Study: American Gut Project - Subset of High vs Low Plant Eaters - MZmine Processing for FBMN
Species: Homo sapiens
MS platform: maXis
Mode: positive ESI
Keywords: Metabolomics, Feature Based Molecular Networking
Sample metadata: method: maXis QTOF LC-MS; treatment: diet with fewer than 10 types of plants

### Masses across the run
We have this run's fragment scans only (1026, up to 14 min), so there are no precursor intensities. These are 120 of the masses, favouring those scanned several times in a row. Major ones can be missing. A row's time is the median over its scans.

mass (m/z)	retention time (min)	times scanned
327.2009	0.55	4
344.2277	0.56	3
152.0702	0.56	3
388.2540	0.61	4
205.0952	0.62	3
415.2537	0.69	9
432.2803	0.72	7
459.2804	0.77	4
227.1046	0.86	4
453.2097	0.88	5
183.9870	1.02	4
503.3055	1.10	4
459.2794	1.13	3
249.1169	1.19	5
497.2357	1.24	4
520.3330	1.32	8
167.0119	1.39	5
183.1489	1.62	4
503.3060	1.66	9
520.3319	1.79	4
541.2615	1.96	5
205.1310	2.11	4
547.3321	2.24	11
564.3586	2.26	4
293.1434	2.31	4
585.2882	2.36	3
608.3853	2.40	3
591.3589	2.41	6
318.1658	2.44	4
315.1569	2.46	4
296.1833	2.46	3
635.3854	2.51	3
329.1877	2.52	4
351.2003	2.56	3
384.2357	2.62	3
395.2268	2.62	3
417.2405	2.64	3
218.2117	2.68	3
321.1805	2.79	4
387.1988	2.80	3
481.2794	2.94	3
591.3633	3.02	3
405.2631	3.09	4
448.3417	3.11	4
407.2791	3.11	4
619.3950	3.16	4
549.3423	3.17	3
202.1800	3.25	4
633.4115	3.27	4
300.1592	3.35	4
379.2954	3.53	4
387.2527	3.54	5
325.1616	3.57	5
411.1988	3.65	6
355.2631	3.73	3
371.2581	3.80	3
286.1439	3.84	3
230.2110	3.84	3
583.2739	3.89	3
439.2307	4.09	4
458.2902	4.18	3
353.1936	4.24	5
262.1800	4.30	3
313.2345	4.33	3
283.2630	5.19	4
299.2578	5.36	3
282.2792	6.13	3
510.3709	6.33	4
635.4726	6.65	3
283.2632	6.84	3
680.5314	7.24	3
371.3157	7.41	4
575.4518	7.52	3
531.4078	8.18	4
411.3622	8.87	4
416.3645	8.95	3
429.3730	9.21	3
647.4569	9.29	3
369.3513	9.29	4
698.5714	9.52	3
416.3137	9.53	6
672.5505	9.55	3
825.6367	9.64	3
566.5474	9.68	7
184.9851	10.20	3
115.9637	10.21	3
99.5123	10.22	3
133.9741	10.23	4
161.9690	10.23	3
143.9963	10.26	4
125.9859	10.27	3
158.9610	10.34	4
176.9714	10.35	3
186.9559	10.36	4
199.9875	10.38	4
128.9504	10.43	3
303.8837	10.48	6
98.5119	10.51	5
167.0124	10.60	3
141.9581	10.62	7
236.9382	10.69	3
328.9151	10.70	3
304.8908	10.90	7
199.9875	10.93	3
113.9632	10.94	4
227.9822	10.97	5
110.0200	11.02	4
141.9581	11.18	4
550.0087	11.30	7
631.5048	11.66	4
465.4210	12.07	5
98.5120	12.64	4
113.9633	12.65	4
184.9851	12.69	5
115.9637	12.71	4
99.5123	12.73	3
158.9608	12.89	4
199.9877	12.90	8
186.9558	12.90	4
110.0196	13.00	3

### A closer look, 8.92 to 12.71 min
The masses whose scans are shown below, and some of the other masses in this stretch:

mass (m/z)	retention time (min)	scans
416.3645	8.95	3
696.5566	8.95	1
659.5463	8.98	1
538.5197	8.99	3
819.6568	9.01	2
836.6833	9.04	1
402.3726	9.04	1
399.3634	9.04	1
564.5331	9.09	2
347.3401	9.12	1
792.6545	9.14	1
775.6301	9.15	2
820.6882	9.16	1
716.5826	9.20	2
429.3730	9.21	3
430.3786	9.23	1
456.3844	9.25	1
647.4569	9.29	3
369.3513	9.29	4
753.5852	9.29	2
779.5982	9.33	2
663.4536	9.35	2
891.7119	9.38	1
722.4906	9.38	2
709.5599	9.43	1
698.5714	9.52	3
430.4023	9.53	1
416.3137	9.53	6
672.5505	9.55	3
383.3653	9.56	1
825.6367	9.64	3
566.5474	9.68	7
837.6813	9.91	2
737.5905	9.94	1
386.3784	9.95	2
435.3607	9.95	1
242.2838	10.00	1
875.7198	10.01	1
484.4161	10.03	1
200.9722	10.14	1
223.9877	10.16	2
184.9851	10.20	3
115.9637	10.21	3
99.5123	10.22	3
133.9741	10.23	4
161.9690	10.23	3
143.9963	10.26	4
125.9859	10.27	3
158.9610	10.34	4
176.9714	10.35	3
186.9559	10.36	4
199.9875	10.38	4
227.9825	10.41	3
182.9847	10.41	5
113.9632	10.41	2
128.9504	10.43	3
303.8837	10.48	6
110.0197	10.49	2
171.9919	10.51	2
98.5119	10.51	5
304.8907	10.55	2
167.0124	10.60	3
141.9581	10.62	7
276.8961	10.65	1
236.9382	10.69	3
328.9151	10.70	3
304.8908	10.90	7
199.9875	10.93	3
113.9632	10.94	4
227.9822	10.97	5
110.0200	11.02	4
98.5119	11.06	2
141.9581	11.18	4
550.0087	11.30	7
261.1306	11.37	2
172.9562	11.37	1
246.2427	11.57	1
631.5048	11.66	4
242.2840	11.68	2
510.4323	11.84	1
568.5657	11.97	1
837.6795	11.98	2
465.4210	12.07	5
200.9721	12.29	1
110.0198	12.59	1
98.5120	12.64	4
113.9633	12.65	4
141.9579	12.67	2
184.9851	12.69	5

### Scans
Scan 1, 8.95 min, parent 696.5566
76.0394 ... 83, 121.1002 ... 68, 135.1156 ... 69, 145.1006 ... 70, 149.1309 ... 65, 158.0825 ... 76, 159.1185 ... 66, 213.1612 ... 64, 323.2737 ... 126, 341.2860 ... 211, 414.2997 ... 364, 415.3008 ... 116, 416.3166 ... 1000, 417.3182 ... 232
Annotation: Composition C44H74NO5+; not identified further.

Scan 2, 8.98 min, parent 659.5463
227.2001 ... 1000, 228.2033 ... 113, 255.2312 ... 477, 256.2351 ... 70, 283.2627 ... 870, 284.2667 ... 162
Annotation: [M+H]+ of C38H74O8; probably CCCCCCCCCCCCCCCC(=O)OCCOCCOCCOCCOCCOC(=O)CCCCCCCCCCC or a near isomer.
Peak formulas, by exact mass:
- 227.2001: C14H27O2+
- 255.2312: C16H31O2+
- 283.2627: C18H35O2+

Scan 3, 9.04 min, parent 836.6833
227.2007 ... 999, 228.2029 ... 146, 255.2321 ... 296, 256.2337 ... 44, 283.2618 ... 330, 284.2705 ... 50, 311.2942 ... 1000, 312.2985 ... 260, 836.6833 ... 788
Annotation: [M+NH4]+ of C46H90O11; a weak lead is CCCCCCCCCCCCCCCCCC(=O)OCCOCCOCCOCCOCCOCCOCCOCCOC(=O)CCCCCCCCCCC or something close to it.
Peak formulas, by exact mass:
- 227.2007: C14H27O2+
- 255.2321: C16H31O2+
- 283.2618: C18H35O2+
- 311.2942: C20H39O2+
- 836.6833: C46H94NO11+ (precursor)

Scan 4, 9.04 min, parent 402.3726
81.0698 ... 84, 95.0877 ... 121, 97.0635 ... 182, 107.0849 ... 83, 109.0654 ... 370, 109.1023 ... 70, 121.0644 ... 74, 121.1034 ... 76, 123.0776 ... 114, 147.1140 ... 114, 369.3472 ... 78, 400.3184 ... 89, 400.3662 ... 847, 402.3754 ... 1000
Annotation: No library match. No confident formula. Fragments with one fitting formula: 121.0644 C8H9O+, 107.0849 C8H11+, 81.0698 C6H9+.

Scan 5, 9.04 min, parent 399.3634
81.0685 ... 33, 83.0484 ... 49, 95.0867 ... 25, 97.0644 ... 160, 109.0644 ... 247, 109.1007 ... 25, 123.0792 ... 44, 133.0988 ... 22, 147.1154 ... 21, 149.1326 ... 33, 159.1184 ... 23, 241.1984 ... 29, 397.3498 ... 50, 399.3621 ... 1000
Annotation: Ion C28H47O+, likely [M+H]+ of C28H46O; structure open. A better scan would help confirm this.
Structure candidates for C28H46O [M+H]+, most likely first:
- CCC(C)CCCC(C)C1CCC2C3CCC4=CC(=O)CCC4(C)C3CCC12C: 17%
- campest-4-en-3-one, CC(C)C(C)CCC(C)C1CCC2C3CCC4=CC(=O)CCC4(C)C3CCC12C: 8%
- CCC(CCCC(C)C)C1CCC2C3CCC4=CC(=O)CCC4(C)C3CCC12C: 3%
- CC(C)CCCC(C)C1CCC2C3C(C)CC4=CC(=O)CCC4(C)C3CCC12C: 3%
- not listed: 69%
Peak formulas, by exact mass:
- 83.0484: C5H7O+
- 97.0644: C6H9O+
- 109.0644: C7H9O+
- 109.1007: C8H13+
- 123.0792: C8H11O+
- 149.1326: C11H17+
- 399.3621: C28H47O+ (precursor)

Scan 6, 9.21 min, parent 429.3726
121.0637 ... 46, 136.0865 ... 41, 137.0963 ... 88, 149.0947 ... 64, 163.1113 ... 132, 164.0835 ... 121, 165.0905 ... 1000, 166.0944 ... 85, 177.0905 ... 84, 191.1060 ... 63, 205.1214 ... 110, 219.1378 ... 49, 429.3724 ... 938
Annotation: Ion C29H49O2+, likely [M+H]+ of C29H48O2; structure open. Class: Prenol lipids.
Peak formulas, by exact mass:
- 121.0637: C8H9O+
- 137.0963: C9H13O+
- 149.0947: C10H13O+
- 163.1113: C11H15O+
- 164.0835: C10H12O2+•
- 165.0905: C10H13O2+
- 177.0905: C11H13O2+
- 191.1060: C12H15O2+
- 205.1214: C13H17O2+
- 219.1378: C14H19O2+
- 429.3724: C29H49O2+ (precursor)

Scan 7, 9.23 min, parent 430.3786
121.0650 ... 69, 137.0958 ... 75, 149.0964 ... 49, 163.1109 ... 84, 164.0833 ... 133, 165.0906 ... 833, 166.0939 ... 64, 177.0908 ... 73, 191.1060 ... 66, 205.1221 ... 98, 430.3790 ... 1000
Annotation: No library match. No confident formula. Fragments with one fitting formula: 165.0906 C10H13O2+, 163.1109 C11H15O+, 137.0958 C9H13O+.

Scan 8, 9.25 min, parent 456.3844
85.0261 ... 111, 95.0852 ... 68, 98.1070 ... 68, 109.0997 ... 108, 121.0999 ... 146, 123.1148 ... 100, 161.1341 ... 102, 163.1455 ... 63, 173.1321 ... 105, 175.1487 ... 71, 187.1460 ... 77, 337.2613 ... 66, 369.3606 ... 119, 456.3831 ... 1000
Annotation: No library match. No confident formula. Fragments with one fitting formula: 173.1321 C13H17+, 95.0852 C7H11+.

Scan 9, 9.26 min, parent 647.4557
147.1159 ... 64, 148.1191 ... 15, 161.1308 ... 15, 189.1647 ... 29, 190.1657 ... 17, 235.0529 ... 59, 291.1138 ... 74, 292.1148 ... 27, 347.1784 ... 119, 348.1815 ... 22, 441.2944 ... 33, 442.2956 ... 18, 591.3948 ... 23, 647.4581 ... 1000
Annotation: Ion C42H64O3P+, likely [M+H]+ of C42H63O3P; structure open. Class: Benzene and substituted derivatives. A better scan would help confirm this.
Peak formulas, by exact mass:
- 147.1159: C11H15+
- 291.1138: C16H20O3P+
- 347.1784: C27H23+
- 591.3948: C38H56O3P+ loss of C4H8
- 647.4581: C42H64O3P+ (precursor)

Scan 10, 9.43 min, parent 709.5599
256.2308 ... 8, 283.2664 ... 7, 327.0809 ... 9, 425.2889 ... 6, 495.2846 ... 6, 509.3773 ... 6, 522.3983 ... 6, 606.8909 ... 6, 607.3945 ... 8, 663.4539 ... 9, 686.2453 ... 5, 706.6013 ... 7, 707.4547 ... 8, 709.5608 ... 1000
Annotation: Best ion formula, uncertain: C42H77O8+.

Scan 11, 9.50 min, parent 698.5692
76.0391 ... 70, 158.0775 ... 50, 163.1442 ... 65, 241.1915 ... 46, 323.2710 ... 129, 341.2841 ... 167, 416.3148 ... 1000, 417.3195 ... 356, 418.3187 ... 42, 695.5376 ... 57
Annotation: Best ion formula, uncertain: C44H76NO5+. A better scan would help confirm this.
Peak formulas, by exact mass:
- 416.3148: C26H42NO3+

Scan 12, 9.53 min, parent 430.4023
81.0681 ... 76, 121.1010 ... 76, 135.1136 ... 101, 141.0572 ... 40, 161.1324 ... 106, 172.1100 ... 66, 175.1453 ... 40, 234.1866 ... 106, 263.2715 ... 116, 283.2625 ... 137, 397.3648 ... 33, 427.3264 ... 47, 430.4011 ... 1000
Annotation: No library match. No confident formula. Fragments with one fitting formula: 161.1324 C12H17+, 121.1010 C9H13+.

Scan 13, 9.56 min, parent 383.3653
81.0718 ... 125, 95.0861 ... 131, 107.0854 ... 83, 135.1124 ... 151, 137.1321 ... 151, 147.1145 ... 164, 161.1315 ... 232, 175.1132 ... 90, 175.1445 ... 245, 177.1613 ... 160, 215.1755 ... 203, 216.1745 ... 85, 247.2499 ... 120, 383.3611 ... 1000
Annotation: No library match. No confident formula. Fragments with one fitting formula: 161.1315 C12H17+, 137.1321 C10H17+, 135.1124 C5H15N2O2+, 107.0854 C8H11+.

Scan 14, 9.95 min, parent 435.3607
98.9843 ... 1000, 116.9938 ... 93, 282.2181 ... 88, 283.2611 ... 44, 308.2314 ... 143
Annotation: [M+H]+ of C24H51O4P; best candidate, uncertain: Tris(2-ethylhexyl)phosphate, CCCCC(CC)COP(=O)(OCC(CC)CCCC)OCC(CC)CCCC. Class: Organic phosphoric acids and derivatives. A better scan would help confirm this.
Structure candidates for C24H51O4P [M+H]+, most likely first:
- Tris(2-ethylhexyl)phosphate, CCCCC(CC)COP(=O)(OCC(CC)CCCC)OCC(CC)CCCC: 52%
- trioctyl phosphate, CCCCCCCCOP(=O)(OCCCCCCCC)OCCCCCCCC: 12%
- tris(6-methylheptan-2-yl) phosphate, CC(C)CCCC(C)OP(=O)(OC(C)CCCC(C)C)OC(C)CCCC(C)C: 5%
- trioctan-4-yl phosphate, CCCCC(CCC)OP(=O)(OC(CCC)CCCC)OC(CCC)CCCC: 4%
- tris(5-methylheptyl) phosphate, CCC(C)CCCCOP(=O)(OCCCCC(C)CC)OCCCCC(C)CC: 4%
- not listed: 23%
Peak formulas, by exact mass:
- 98.9843: H4O4P+

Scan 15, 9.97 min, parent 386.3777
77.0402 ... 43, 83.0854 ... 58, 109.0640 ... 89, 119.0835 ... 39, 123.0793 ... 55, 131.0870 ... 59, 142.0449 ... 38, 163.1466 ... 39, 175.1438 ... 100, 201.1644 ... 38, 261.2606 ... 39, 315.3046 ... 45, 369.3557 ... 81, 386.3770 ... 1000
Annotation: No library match. No confident formula. Fragments with one fitting formula: 109.0640 C7H9O+, 83.0854 C6H11+.

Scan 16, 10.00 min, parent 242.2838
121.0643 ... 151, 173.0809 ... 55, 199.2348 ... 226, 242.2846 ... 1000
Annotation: Composition C16H36N+; not identified further.

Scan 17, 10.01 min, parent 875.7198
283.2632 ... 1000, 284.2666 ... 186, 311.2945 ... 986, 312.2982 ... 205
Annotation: [M+H]+ of C50H98O11; a weak lead is CCCCCCCCCCCCCCCCCC(=O)OCCOCCOCCOCCOCCOCCOCCOCCOC(=O)CCCCCCCCCCCCCCC or something close to it.
Structure candidates for C50H98O11 [M+H]+, most likely first:
- CCCCCCCCCCCCCCCCCC(=O)OCCOCCOCCOCCOCCOCCOCCOCCOC(=O)CCCCCCCCCCCCCCC: 40%
- not listed: 60%
Peak formulas, by exact mass:
- 283.2632: C18H35O2+
- 311.2945: C20H39O2+

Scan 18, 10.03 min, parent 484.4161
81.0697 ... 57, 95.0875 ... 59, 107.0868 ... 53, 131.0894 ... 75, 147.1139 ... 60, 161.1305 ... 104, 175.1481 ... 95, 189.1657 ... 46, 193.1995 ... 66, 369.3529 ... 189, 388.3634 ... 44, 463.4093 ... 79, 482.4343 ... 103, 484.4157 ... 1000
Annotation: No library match. No confident formula. Fragments with one fitting formula: 81.0697 C6H9+.

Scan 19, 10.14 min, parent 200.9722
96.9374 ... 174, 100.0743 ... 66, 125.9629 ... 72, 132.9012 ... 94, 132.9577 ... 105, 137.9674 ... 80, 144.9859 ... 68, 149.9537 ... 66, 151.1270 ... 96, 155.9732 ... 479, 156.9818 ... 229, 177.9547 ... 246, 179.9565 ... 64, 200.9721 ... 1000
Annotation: Likely inorganic or metal-containing ion.

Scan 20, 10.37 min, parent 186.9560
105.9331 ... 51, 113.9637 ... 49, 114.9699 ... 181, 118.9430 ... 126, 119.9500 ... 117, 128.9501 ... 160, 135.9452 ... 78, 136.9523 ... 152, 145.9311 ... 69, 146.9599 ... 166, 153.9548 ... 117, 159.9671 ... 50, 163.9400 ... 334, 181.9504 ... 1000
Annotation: Likely inorganic or metal-containing ion.

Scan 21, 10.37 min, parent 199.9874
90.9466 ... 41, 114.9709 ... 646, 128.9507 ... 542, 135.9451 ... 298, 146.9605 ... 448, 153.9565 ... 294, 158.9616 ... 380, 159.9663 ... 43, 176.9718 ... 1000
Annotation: Likely inorganic or metal-containing ion.

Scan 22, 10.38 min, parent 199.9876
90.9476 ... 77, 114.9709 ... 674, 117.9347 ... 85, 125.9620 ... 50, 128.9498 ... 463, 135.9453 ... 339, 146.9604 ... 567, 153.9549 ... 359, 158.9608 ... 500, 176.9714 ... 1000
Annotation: Likely inorganic or metal-containing ion.

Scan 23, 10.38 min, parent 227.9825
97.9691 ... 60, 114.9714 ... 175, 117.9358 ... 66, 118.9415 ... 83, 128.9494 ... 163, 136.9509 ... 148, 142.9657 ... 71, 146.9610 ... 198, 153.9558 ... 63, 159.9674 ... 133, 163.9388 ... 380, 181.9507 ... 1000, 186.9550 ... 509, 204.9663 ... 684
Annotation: Likely inorganic or metal-containing ion.

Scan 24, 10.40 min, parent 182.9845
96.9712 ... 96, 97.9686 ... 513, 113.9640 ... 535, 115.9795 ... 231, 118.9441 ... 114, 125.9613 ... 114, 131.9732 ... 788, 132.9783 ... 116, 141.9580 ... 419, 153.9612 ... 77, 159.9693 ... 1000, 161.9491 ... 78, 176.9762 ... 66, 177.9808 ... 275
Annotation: Likely inorganic or metal-containing ion.

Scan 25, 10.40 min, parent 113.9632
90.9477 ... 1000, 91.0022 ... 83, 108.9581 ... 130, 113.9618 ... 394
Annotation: Likely inorganic or metal-containing ion.

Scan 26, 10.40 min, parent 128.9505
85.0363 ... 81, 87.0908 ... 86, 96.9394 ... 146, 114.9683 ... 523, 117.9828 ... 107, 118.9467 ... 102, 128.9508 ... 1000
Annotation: Best ion formula, uncertain: C2H3Cl2O2+. A better scan would help confirm this.

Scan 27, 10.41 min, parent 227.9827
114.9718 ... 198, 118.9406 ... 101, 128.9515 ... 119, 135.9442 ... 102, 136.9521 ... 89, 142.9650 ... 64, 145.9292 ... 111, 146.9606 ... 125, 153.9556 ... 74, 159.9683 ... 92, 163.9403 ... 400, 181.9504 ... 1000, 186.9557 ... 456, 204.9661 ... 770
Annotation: Likely inorganic or metal-containing ion.

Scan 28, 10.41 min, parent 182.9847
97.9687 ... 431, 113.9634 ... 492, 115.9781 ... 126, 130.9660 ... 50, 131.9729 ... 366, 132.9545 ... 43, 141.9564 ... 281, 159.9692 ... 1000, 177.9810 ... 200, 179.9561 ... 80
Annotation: Likely inorganic or metal-containing ion.

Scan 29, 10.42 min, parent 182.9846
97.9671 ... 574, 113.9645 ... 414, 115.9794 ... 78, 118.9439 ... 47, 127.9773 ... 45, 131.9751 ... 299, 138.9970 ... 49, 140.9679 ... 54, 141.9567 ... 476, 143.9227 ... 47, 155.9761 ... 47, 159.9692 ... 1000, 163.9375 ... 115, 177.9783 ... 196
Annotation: Likely inorganic or metal-containing ion.

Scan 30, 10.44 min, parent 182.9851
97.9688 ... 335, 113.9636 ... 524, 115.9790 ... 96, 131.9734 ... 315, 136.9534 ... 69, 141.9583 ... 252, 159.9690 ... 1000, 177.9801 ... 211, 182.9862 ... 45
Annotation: Likely inorganic or metal-containing ion.

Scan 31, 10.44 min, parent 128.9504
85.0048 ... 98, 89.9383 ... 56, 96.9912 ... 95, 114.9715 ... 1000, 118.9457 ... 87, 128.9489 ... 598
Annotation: Reads as iron adduct ion (FeC2H3NO2+).

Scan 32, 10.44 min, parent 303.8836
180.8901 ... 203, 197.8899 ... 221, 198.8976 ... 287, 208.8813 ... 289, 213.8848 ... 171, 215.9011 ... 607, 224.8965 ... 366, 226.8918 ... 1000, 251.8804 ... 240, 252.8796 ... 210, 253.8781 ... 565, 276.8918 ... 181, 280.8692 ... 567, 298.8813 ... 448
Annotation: Likely inorganic or metal-containing ion.

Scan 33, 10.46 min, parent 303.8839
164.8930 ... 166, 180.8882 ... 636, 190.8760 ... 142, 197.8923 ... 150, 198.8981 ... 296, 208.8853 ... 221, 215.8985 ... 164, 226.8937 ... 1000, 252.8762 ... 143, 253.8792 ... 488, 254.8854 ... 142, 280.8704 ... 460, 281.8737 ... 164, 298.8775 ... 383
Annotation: Likely inorganic or metal-containing ion.

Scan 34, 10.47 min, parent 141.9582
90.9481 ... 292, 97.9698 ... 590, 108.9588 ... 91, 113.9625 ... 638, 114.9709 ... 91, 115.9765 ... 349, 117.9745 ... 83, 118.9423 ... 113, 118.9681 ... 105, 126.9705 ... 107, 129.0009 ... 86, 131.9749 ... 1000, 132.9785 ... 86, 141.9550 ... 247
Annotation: Likely inorganic or metal-containing ion.

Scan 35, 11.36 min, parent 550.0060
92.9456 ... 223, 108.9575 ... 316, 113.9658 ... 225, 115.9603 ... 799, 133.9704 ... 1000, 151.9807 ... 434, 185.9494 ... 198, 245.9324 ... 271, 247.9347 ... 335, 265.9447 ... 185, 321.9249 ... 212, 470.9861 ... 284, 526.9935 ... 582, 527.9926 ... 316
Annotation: Likely inorganic or metal-containing ion.

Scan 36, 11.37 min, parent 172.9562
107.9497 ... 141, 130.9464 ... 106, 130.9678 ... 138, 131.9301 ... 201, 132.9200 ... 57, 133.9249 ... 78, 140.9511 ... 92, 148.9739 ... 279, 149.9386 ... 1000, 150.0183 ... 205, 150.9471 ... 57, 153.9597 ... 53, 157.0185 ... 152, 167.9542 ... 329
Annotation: Likely inorganic or metal-containing ion.

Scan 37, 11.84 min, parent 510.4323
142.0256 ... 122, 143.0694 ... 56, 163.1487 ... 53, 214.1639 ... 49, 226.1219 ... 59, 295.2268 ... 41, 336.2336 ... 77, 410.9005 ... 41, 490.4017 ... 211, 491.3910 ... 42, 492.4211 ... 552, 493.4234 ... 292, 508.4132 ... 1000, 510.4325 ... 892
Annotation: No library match. No confident formula. Neutral losses: H2O to 492.4211. Fragments with one fitting formula: 143.0694 C7H11O3+.

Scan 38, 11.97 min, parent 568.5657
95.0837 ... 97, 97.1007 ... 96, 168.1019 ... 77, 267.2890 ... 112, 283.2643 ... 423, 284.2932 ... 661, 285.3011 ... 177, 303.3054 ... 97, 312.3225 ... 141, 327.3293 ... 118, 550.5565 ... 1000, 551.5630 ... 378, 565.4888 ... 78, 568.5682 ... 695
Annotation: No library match. No confident formula. Fragments with one fitting formula: 168.1019 C9H14NO2+, 97.1007 C7H13+.

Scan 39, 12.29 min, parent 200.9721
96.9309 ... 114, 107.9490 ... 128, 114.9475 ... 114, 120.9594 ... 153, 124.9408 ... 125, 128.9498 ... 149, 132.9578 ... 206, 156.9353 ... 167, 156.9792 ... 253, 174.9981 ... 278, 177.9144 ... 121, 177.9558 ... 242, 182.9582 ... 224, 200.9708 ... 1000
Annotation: Likely inorganic or metal-containing ion.

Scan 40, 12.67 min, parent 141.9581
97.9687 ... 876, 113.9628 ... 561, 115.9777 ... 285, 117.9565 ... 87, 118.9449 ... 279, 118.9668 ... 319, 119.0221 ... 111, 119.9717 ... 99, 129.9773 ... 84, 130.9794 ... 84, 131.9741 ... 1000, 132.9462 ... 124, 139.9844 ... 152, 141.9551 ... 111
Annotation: Likely inorganic or metal-containing ion.

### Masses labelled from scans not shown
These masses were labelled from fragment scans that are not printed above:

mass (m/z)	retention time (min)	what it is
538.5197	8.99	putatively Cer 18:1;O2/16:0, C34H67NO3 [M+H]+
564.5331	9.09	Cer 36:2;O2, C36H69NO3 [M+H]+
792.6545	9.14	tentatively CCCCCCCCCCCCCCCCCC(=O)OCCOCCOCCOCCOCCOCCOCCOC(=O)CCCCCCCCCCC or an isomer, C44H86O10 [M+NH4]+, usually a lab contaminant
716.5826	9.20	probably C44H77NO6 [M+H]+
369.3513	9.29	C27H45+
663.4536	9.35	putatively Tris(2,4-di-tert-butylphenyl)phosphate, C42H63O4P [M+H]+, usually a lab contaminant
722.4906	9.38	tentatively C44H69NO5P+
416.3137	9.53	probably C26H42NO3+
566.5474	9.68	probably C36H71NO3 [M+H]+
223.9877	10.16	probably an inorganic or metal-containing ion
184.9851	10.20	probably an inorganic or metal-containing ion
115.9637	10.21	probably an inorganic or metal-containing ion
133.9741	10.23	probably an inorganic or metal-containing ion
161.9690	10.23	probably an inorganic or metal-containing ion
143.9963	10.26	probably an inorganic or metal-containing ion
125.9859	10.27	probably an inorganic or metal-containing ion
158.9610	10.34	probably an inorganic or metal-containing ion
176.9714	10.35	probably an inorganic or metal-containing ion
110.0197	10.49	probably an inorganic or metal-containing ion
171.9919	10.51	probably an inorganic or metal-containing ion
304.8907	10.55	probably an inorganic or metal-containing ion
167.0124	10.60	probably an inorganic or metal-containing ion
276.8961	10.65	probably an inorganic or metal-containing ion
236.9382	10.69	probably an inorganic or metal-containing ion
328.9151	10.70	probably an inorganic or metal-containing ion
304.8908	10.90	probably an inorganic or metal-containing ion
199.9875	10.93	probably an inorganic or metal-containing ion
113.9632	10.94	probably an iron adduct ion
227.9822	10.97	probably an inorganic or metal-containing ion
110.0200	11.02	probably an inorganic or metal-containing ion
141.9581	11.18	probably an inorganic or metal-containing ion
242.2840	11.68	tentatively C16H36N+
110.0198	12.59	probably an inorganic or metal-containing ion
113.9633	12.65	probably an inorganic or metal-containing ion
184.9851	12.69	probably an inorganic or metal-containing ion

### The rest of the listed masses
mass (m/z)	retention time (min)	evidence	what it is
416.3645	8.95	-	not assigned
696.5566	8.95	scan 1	probably C44H74NO5+
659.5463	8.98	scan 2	likely CCCCCCCCCCCCCCCC(=O)OCCOCCOCCOCCOCCOC(=O)CCCCCCCCCCC or an isomer, C38H74O8 [M+H]+, usually a lab contaminant
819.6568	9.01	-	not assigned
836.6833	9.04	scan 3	tentatively CCCCCCCCCCCCCCCCCC(=O)OCCOCCOCCOCCOCCOCCOCCOCCOC(=O)CCCCCCCCCCC or an isomer, C46H90O11 [M+NH4]+, usually a lab contaminant
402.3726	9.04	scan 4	not assigned
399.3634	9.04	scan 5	probably C28H46O [M+H]+
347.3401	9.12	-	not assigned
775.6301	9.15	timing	probably [M+H]+ of the molecule that gives 792.6545 (C44H86O10), usually a lab contaminant
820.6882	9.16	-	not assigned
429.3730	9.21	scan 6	probably C29H48O2 [M+H]+
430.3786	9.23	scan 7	not assigned
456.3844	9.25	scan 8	not assigned
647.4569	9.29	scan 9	probably C42H63O3P [M+H]+
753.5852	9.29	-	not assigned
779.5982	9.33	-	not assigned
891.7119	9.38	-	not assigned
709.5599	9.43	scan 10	tentatively C42H77O8+
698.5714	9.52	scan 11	tentatively C44H76NO5+
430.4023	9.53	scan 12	not assigned
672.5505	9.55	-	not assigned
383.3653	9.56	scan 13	not assigned
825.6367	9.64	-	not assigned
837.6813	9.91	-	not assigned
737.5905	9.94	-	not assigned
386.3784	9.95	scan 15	not assigned
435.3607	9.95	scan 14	tentatively Tris(2-ethylhexyl)phosphate, C24H51O4P [M+H]+, usually a lab contaminant
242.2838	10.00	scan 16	probably C16H36N+
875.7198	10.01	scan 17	tentatively CCCCCCCCCCCCCCCCCC(=O)OCCOCCOCCOCCOCCOCCOCCOCCOC(=O)CCCCCCCCCCCCCCC or an isomer, C50H98O11 [M+H]+, usually a lab contaminant
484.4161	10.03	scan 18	not assigned
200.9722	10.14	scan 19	probably an inorganic or metal-containing ion
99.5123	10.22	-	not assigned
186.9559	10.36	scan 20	probably an inorganic or metal-containing ion
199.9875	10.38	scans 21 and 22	probably an inorganic or metal-containing ion
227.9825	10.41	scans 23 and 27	probably an inorganic or metal-containing ion
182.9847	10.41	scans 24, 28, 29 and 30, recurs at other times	probably an inorganic or metal-containing ion (perhaps background, or a peak's tail)
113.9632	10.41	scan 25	probably an inorganic or metal-containing ion
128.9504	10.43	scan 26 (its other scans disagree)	tentatively C2H3Cl2O2+
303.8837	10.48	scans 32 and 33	probably an inorganic or metal-containing ion
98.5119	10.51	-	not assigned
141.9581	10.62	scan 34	probably an inorganic or metal-containing ion
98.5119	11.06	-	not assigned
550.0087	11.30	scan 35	probably an inorganic or metal-containing ion
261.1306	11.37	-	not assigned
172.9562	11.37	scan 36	probably an inorganic or metal-containing ion
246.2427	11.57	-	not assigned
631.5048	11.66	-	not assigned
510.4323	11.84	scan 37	not assigned
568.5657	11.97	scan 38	not assigned
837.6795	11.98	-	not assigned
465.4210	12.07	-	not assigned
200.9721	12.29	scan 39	probably an inorganic or metal-containing ion
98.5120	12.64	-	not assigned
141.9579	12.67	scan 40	probably an inorganic or metal-containing ion

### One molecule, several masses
- At 9.14 min, 2 masses probably come from one molecule, tentatively CCCCCCCCCCCCCCCCCC(=O)OCCOCCOCCOCCOCCOCCOCCOC(=O)CCCCCCCCCCC or an isomer (C44H86O10), usually a lab contaminant: 792.6545 [M+NH4]+ and 775.6301 [M+H]+.